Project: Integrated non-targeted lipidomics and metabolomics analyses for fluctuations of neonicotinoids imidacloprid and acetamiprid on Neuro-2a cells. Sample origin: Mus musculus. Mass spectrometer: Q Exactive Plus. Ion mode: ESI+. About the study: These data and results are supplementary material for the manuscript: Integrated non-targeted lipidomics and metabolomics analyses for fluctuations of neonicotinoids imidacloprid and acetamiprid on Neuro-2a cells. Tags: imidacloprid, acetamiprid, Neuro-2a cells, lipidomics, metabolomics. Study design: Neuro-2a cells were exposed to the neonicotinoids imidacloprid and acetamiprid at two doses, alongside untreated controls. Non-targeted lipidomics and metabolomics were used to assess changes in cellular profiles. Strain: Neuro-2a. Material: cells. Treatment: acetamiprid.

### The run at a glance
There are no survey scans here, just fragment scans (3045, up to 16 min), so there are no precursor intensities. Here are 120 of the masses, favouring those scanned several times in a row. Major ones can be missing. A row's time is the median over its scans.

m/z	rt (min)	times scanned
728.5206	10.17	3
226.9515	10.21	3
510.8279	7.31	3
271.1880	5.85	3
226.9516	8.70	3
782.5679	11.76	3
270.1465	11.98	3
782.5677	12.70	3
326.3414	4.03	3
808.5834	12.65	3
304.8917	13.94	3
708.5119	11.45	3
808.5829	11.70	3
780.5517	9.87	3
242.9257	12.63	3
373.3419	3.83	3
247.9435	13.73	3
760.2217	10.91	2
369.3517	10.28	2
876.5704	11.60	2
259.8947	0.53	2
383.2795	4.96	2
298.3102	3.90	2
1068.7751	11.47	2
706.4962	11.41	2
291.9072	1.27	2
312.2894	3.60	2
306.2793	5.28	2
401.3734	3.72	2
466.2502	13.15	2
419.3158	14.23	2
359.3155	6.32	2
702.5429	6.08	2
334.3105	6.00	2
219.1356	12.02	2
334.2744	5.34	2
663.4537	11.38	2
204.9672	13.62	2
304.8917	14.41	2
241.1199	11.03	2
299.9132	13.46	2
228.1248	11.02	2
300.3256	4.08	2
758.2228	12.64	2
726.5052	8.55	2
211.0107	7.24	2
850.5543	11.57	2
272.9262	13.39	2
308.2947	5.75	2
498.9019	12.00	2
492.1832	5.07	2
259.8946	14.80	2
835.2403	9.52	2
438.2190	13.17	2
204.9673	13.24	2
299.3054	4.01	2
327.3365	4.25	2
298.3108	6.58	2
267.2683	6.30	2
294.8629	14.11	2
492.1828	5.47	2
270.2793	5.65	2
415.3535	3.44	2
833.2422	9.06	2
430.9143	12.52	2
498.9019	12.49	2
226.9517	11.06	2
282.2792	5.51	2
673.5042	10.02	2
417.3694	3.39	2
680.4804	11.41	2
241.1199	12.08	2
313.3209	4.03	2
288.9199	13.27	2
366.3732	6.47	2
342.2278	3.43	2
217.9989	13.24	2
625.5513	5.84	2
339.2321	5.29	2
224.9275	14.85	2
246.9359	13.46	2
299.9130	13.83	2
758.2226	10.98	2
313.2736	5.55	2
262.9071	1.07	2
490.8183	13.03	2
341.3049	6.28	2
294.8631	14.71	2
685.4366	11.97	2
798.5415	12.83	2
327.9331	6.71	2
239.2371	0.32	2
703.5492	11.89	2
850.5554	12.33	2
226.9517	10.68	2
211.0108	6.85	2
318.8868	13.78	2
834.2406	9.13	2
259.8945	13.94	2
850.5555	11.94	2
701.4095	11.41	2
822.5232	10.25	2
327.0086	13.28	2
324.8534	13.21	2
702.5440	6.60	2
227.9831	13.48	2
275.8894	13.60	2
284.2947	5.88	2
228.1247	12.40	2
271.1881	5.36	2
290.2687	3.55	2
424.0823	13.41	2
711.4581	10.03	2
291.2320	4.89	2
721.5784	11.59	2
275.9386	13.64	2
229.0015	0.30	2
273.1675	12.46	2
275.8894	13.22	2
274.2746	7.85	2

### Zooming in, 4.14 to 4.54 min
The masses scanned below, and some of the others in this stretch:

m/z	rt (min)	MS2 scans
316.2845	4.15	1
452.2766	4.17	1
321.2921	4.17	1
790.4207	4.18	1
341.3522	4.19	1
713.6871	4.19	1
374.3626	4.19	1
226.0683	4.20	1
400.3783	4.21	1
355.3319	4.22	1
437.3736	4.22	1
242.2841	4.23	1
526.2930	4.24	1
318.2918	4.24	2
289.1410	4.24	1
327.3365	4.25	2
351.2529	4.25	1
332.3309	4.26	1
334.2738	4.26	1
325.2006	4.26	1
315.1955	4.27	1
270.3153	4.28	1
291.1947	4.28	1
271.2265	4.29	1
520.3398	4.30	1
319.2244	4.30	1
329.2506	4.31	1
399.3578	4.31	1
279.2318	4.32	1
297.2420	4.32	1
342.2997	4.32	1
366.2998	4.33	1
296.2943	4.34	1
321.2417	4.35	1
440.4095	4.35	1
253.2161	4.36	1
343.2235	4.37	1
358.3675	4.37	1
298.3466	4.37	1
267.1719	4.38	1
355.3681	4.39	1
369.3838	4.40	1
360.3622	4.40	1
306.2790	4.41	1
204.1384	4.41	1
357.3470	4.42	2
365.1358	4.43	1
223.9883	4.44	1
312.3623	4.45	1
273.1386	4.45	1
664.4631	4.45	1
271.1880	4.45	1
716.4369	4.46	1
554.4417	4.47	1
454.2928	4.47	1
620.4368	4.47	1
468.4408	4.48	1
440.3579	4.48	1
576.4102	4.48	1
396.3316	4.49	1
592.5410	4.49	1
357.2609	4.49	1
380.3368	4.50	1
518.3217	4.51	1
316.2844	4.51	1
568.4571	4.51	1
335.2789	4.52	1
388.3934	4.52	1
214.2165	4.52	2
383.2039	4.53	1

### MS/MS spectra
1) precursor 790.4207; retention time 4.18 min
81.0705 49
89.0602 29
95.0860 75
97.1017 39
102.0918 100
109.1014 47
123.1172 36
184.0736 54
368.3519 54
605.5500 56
Small ions: 123.1172 C9H15+, 109.1014 C8H13+, 102.0918 C5H12NO+, 97.1017 C7H13+, 95.0860 C7H11+, 89.0602 C4H9O2+, 81.0705 C6H9+. Possible markers: 89.0602 (polyethylene glycol unit). No confident formula. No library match.

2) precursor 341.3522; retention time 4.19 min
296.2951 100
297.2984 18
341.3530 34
[M+H]+ of C21H44N2O; probably N-[3-(dimethylamino)propyl]hexadecanamide, CCCCCCCCCCCCCCCC(=O)NCCCN(C)C or a near isomer. (p = 0.71). Likely class: Fatty Acyls.
Annotated peaks:
  m/z 296.2951 C19H38NO+ loss of C2H7N
  m/z 341.3530 precursor

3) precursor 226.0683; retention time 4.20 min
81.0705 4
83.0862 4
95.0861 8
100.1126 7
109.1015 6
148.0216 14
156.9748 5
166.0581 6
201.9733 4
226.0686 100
Precursor loses C6H6 to 148.0216. No confident formula. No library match.

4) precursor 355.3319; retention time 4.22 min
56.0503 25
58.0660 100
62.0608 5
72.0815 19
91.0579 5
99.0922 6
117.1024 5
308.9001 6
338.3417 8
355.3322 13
Ranked ion formulas (unconfirmed): C21H43N2O2+ 0.61. If right, neutral C21H42N2O2, [M+H]+. If C21H43N2O2+: fragment formulas: 117.1024 C5H13N2O+, 99.0922 C5H11N2+, 72.0815 C4H10N+, 62.0608 C2H8NO+, 58.0660 C3H8N+, 56.0503 C3H6N+. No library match.

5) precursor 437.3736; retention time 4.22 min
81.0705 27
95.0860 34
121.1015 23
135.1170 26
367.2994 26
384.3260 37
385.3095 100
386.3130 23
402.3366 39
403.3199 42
Precursor loses H2O + NH3 to 402.3366. Small ions: 135.1170 C10H15+, 121.1015 C9H13+, 95.0860 C7H11+, 81.0705 C6H9+. No confident formula. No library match.

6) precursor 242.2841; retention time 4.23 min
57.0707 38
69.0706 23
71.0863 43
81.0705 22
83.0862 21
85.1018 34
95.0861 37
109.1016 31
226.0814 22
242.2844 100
C16H36N+; most likely C16H32 as [M+NH4]+. No structure assigned.

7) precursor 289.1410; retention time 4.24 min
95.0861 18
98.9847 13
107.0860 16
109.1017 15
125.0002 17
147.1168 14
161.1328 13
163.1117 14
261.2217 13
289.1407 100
C15H22NaO4+; most likely C15H22O4 as [M+Na]+. No structure assigned. (p = 0.87).
Annotated peaks:
  m/z 95.0861 C7H11+
  m/z 107.0860 C8H11+
  m/z 109.1017 C8H13+
  m/z 147.1168 C11H15+
  m/z 161.1328 C12H17+
  m/z 163.1117 C11H15O+
  m/z 289.1407 precursor

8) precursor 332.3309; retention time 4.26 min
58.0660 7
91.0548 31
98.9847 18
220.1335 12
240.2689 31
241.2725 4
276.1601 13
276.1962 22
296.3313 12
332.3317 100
[M]+ of C23H42N; a weak lead is Benzyl-dimethyl-tetradecylammonium, CCCCCCCCCCCCCC[N+](C)(C)Cc1ccccc1 or something close to it.

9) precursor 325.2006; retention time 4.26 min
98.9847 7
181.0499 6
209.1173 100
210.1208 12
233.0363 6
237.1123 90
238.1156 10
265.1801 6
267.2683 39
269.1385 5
C18H29O5+; most likely C18H28O5 as [M+H]+. No structure assigned. (p = 0.79).
Annotated peaks:
  m/z 181.0499 C9H9O4+
  m/z 209.1173 C12H17O3+
  m/z 237.1123 C13H17O4+ loss of C5H12O
  m/z 265.1801 C16H25O3+ loss of C2H4O2
  m/z 269.1385 C14H21O5+ loss of C4H8

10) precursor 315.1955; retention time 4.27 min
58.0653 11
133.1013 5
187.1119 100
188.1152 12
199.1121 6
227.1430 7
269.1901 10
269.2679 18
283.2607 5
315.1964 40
Tentatively CC(C)c1ccc2c(c1)C(=O)CC1C(C)(C(=O)O)CCCC21C (C20H26O3, [M+H]+). (p = 0.51). Likely class: Prenol lipids.
Ranked candidates for C20H26O3 [M+H]+:
  CC(C)c1ccc2c(c1)C(=O)CC1C(C)(C(=O)O)CCCC21C (51%)
  something else (49%)
Annotated peaks:
  m/z 133.1013 C10H13+
  m/z 187.1119 C13H15O+
  m/z 199.1121 C14H15O+
  m/z 227.1430 C16H19O+ loss of C4H8O2
  m/z 269.1901 C19H25O+ loss of CH2O2
  m/z 315.1964 precursor

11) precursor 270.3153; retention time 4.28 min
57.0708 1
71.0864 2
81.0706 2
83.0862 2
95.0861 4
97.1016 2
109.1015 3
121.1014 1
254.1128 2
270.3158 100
Ion formula C18H40N+; adduct and structure open. Possibly formed in the source.

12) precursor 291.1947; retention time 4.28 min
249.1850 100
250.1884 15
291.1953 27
[M+H]+ of C18H26O3; a weak lead is Octinoxate, CCCCC(CC)COC(=O)C=Cc1ccc(OC)cc1 or something close to it. (p = 0.52).
Ranked candidates for C18H26O3 [M+H]+:
  Octinoxate, CCCCC(CC)COC(=O)C=Cc1ccc(OC)cc1 (48%)
  something else (52%)
Annotated peaks:
  m/z 249.1850 C16H25O2+ loss of C2H2O
  m/z 291.1953 precursor

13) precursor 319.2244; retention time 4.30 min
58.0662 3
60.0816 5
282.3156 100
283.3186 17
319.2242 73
Ion formula C18H32NaO3+; adduct and structure open. Another ion of the same compound would help confirm this.

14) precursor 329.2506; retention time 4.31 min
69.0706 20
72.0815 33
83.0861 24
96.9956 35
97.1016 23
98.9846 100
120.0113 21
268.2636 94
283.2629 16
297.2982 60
Small ions: 97.1016 C7H13+, 83.0861 C6H11+, 72.0815 C4H10N+, 69.0706 C5H9+. No confident formula. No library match.

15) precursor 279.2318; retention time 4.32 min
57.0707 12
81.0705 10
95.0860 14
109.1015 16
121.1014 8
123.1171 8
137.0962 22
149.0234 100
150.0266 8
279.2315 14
Ion formula C18H31O2+; adduct and structure open. Much of the strong signal is not assigned to this ion.

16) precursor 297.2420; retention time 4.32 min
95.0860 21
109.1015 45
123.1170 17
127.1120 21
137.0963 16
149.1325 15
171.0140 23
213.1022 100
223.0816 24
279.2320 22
C18H33O3+; most likely C18H32O3 as [M+H]+. No structure assigned. (p = 0.81).
Annotated peaks:
  m/z 95.0860 C7H11+
  m/z 109.1015 C8H13+
  m/z 123.1170 C9H15+
  m/z 127.1120 C8H15O+
  m/z 137.0963 C9H13O+
  m/z 149.1325 C11H17+
  m/z 279.2320 C18H31O2+ loss of H2O

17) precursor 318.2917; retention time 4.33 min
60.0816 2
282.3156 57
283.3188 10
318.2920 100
Ion formula probably C19H41ClN+. (p = 0.53).
Annotated peaks:
  m/z 282.3156 C19H40N+ loss of HCl
  m/z 318.2920 precursor

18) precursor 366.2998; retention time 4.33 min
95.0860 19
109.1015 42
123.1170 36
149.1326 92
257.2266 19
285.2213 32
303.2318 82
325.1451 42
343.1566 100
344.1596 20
C22H40NO3+; most likely C22H36O3 as [M+NH4]+. No structure assigned. (p = 0.97). Likely class: Prenol lipids.
Annotated peaks:
  m/z 95.0860 C7H11+
  m/z 109.1015 C8H13+
  m/z 123.1170 C9H15+
  m/z 149.1326 C11H17+
  m/z 257.2266 C19H29+
  m/z 285.2213 C20H29O+
  m/z 303.2318 C20H31O2+

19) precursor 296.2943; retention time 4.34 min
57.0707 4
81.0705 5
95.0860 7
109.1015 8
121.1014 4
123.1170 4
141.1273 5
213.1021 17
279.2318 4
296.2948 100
Small ions: 123.1170 C9H15+, 109.1015 C8H13+, 95.0860 C7H11+, 81.0705 C6H9+, 57.0707 C4H9+. No confident formula. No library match.

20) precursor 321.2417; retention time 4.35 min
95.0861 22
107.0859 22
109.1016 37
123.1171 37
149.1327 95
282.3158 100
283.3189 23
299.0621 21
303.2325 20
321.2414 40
C20H33O3+; most likely C20H32O3 as [M+H]+. No structure assigned. (p = 0.94).
Annotated peaks:
  m/z 95.0861 C7H11+
  m/z 107.0859 C8H11+
  m/z 109.1016 C8H13+
  m/z 123.1171 C9H15+
  m/z 149.1327 C11H17+
  m/z 303.2325 C20H31O2+ loss of H2O
  m/z 321.2414 precursor

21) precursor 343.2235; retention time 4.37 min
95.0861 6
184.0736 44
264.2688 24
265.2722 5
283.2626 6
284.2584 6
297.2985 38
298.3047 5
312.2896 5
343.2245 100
Elutes with scan 20, and the two masses fit one molecule, C20H32O3, as [M+H]+ there and [M+Na]+ here. From this scan alone: Small ions: 95.0861 C7H11+. No confident formula. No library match.

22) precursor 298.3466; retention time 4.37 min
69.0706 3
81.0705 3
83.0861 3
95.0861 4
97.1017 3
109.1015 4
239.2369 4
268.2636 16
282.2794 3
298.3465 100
Small ions: 97.1017 C7H13+, 95.0861 C7H11+, 83.0861 C6H11+, 81.0705 C6H9+, 69.0706 C5H9+. No confident formula. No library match.

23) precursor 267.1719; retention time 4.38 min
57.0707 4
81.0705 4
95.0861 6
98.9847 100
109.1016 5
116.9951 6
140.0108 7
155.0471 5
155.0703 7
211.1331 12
Small ions: 109.1016 C8H13+, 95.0861 C7H11+. Ranked ion formulas (unconfirmed): C12H28O4P+ 0.44. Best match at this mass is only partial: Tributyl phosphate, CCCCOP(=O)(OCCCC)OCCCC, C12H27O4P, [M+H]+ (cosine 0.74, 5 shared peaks).

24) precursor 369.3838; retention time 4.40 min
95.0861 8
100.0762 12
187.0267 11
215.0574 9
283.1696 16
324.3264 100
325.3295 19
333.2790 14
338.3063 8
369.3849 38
C23H49N2O+; most likely C23H48N2O as [M+H]+. No structure assigned. (p = 0.81).
Ranked candidates for C23H48N2O [M+H]+:
  Stearamidopropyl dimethylamine, CCCCCCCCCCCCCCCCCC(=O)NCCCN(C)C (27%)
  N-[3-(dimethylamino)propyl]-16-methylheptadecanamide, CC(C)CCCCCCCCCCCCCCC(=O)NCCCN(C)C (8%)
  something else (65%)
Annotated peaks:
  m/z 95.0861 C7H11+
  m/z 100.0762 C5H10NO+
  m/z 324.3264 C21H42NO+ loss of C2H7N
  m/z 369.3849 precursor

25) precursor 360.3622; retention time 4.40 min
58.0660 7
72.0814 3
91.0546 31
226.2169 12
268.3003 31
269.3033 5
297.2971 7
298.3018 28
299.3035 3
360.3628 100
[M]+ of C25H46N; a weak lead is Cetalkonium, CCCCCCCCCCCCCCCC[N+](C)(C)Cc1ccccc1 or something close to it. (p = 0.56). Likely class: Benzene and substituted derivatives.
Annotated peaks:
  m/z 58.0660 C3H8N+
  m/z 72.0814 C4H10N+
  m/z 91.0546 C7H7+
  m/z 268.3003 C18H38N+ loss of C7H8
  m/z 360.3628 precursor

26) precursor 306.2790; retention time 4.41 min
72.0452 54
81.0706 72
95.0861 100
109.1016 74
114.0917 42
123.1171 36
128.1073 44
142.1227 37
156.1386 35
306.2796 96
Likely the lipid FA 18:3 amide of dimethylamine (C20H35NO, [M+H]+). (p = 0.81).
Annotated peaks:
  m/z 72.0452 C3H6NO+
  m/z 81.0706 C6H9+
  m/z 95.0861 C7H11+
  m/z 109.1016 C8H13+
  m/z 114.0917 C6H12NO+
  m/z 123.1171 C9H15+
  m/z 128.1073 C7H14NO+
  m/z 142.1227 C8H16NO+
  m/z 156.1386 C9H18NO+
  m/z 306.2796 precursor

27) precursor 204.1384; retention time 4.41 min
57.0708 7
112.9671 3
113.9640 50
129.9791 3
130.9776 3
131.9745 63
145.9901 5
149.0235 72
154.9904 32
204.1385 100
Ion formula probably C13H18NO+. This spectrum alone may not be enough to confirm it. Much of the strong signal is not assigned to this ion.

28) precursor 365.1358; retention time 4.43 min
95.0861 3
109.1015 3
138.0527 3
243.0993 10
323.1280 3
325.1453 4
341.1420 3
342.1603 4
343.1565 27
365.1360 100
C20H22NaO5+; most likely C20H22O5 as [M+Na]+. No structure assigned.

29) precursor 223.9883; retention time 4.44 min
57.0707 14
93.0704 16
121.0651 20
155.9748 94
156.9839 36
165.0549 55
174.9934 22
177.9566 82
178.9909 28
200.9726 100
No confident formula. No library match.

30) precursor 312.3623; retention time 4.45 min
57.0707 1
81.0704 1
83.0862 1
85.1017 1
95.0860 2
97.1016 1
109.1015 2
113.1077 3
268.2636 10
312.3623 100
Ion formula probably C21H46N+. This spectrum alone may not be enough to confirm it.

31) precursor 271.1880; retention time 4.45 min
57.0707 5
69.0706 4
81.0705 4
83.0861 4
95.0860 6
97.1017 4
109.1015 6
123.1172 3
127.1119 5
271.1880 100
Small ions: 69.0706 C5H9+, 57.0707 C4H9+. No confident formula. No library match.

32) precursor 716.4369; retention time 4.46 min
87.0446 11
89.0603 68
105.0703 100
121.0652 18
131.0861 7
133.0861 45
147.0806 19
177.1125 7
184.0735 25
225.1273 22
Ion formula probably C40H62NO10+. (p = 0.57).
Annotated peaks:
  m/z 87.0446 C4H7O2+
  m/z 105.0703 C8H9+
  m/z 121.0652 C8H9O+
  m/z 131.0861 C10H11+
  m/z 147.0806 C10H11O+
  m/z 225.1273 C16H17O+

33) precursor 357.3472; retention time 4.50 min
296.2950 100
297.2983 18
[M+H]+ of C21H44N2O2; a weak lead is 3-(hexadecanoylamino)-N,N-dimethylpropan-1-amine oxide, CCCCCCCCCCCCCCCC(=O)NCCC[N+](C)(C)[O-] or something close to it. (p = 0.63). Likely class: Fatty Acyls.
Annotated peaks:
  m/z 296.2950 C19H38NO+ loss of C2H7NO

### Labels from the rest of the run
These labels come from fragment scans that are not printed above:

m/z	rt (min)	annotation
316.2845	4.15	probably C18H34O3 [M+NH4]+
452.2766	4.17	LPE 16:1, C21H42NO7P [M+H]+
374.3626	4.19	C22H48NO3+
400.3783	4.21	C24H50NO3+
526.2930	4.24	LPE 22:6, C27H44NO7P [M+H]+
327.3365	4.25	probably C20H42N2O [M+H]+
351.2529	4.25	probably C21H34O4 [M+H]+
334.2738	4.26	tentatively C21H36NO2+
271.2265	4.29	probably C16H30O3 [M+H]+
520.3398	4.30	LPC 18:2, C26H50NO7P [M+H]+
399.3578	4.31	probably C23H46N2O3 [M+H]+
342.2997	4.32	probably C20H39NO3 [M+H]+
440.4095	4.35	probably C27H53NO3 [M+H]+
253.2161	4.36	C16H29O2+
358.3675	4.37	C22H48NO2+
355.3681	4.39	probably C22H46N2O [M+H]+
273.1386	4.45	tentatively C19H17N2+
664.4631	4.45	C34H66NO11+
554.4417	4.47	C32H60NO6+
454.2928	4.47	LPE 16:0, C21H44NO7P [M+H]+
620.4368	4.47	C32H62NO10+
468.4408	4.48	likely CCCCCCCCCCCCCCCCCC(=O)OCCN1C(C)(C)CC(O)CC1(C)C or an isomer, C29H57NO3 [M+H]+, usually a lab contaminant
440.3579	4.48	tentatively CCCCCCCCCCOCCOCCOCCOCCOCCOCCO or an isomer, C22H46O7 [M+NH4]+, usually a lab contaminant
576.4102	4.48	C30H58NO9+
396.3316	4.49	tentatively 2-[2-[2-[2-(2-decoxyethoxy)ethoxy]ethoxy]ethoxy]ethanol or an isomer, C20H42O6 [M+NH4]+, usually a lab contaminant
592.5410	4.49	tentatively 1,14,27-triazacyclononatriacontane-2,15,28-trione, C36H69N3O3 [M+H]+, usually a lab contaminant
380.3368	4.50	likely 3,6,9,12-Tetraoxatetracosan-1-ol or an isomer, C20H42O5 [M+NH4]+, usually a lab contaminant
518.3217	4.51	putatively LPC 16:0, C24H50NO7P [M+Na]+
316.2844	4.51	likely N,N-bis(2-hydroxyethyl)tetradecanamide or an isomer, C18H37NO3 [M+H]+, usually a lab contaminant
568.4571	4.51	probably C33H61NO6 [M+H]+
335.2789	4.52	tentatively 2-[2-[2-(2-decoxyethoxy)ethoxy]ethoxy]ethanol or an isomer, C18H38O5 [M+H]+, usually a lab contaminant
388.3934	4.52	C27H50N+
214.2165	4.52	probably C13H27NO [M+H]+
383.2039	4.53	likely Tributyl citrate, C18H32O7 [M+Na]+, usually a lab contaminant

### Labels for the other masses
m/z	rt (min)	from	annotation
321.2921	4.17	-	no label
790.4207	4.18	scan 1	no label
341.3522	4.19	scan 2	likely N-[3-(dimethylamino)propyl]hexadecanamide or an isomer, C21H44N2O [M+H]+, usually a lab contaminant
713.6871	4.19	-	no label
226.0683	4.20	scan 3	no label
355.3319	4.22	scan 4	no label
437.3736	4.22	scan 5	no label
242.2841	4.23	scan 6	probably C16H32 [M+NH4]+
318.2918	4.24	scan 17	tentatively C19H41ClN+
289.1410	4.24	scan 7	probably C15H22O4 [M+Na]+
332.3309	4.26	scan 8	tentatively Benzyl-dimethyl-tetradecylammonium or an isomer, C23H42N [M]+, usually a lab contaminant
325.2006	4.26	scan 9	probably C18H28O5 [M+H]+
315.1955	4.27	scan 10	tentatively CC(C)c1ccc2c(c1)C(=O)CC1C(C)(C(=O)O)CCCC21C, C20H26O3 [M+H]+
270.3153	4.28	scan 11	probably C18H40N+
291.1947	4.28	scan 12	tentatively Octinoxate or an isomer, C18H26O3 [M+H]+, usually a lab contaminant
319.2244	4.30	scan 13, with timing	probably [M+Na]+ of the molecule that gives 297.2420 (C18H32O3)
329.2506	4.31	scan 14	no label
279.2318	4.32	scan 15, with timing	probably [M+H-H2O]+ of the molecule that gives 297.2420 (C18H32O3)
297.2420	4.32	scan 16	probably C18H32O3 [M+H]+
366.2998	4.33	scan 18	probably C22H36O3 [M+NH4]+
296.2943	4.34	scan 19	no label
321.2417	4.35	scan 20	probably C20H32O3 [M+H]+
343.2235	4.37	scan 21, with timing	probably [M+Na]+ of the molecule that gives 321.2417 (C20H32O3)
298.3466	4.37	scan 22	no label
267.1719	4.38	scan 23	no label
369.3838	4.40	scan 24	probably C23H48N2O [M+H]+
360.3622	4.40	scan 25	tentatively Cetalkonium or an isomer, C25H46N [M]+, usually a lab contaminant
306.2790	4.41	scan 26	likely FA 18:3 amide of dimethylamine, C20H35NO [M+H]+
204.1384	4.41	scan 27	tentatively C13H18NO+ (the spectrum may be mixed)
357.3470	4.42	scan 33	tentatively 3-(hexadecanoylamino)-N,N-dimethylpropan-1-amine oxide or an isomer, C21H44N2O2 [M+H]+, usually a lab contaminant
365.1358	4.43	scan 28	probably C20H22O5 [M+Na]+
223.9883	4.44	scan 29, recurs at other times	no label (perhaps background, or a peak's tail)
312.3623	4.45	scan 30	tentatively C21H46N+
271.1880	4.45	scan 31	no label
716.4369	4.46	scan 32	tentatively C40H62NO10+
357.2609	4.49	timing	probably [M+Na]+ of the molecule that gives 335.2789 (C18H38O5), usually a lab contaminant

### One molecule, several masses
- At 4.32 min, 3 masses probably come from one molecule, C18H32O3: 297.2420 [M+H]+, 319.2244 [M+Na]+ and 279.2318 [M+H-H2O]+.
- At 4.35 min, 2 masses probably come from one molecule, C20H32O3: 321.2417 [M+H]+ and 343.2235 [M+Na]+.
- At 4.52 min, 2 masses probably come from one molecule, tentatively 2-[2-[2-(2-decoxyethoxy)ethoxy]ethoxy]ethanol or an isomer (C18H38O5), usually a lab contaminant: 335.2789 [M+H]+ and 357.2609 [M+Na]+.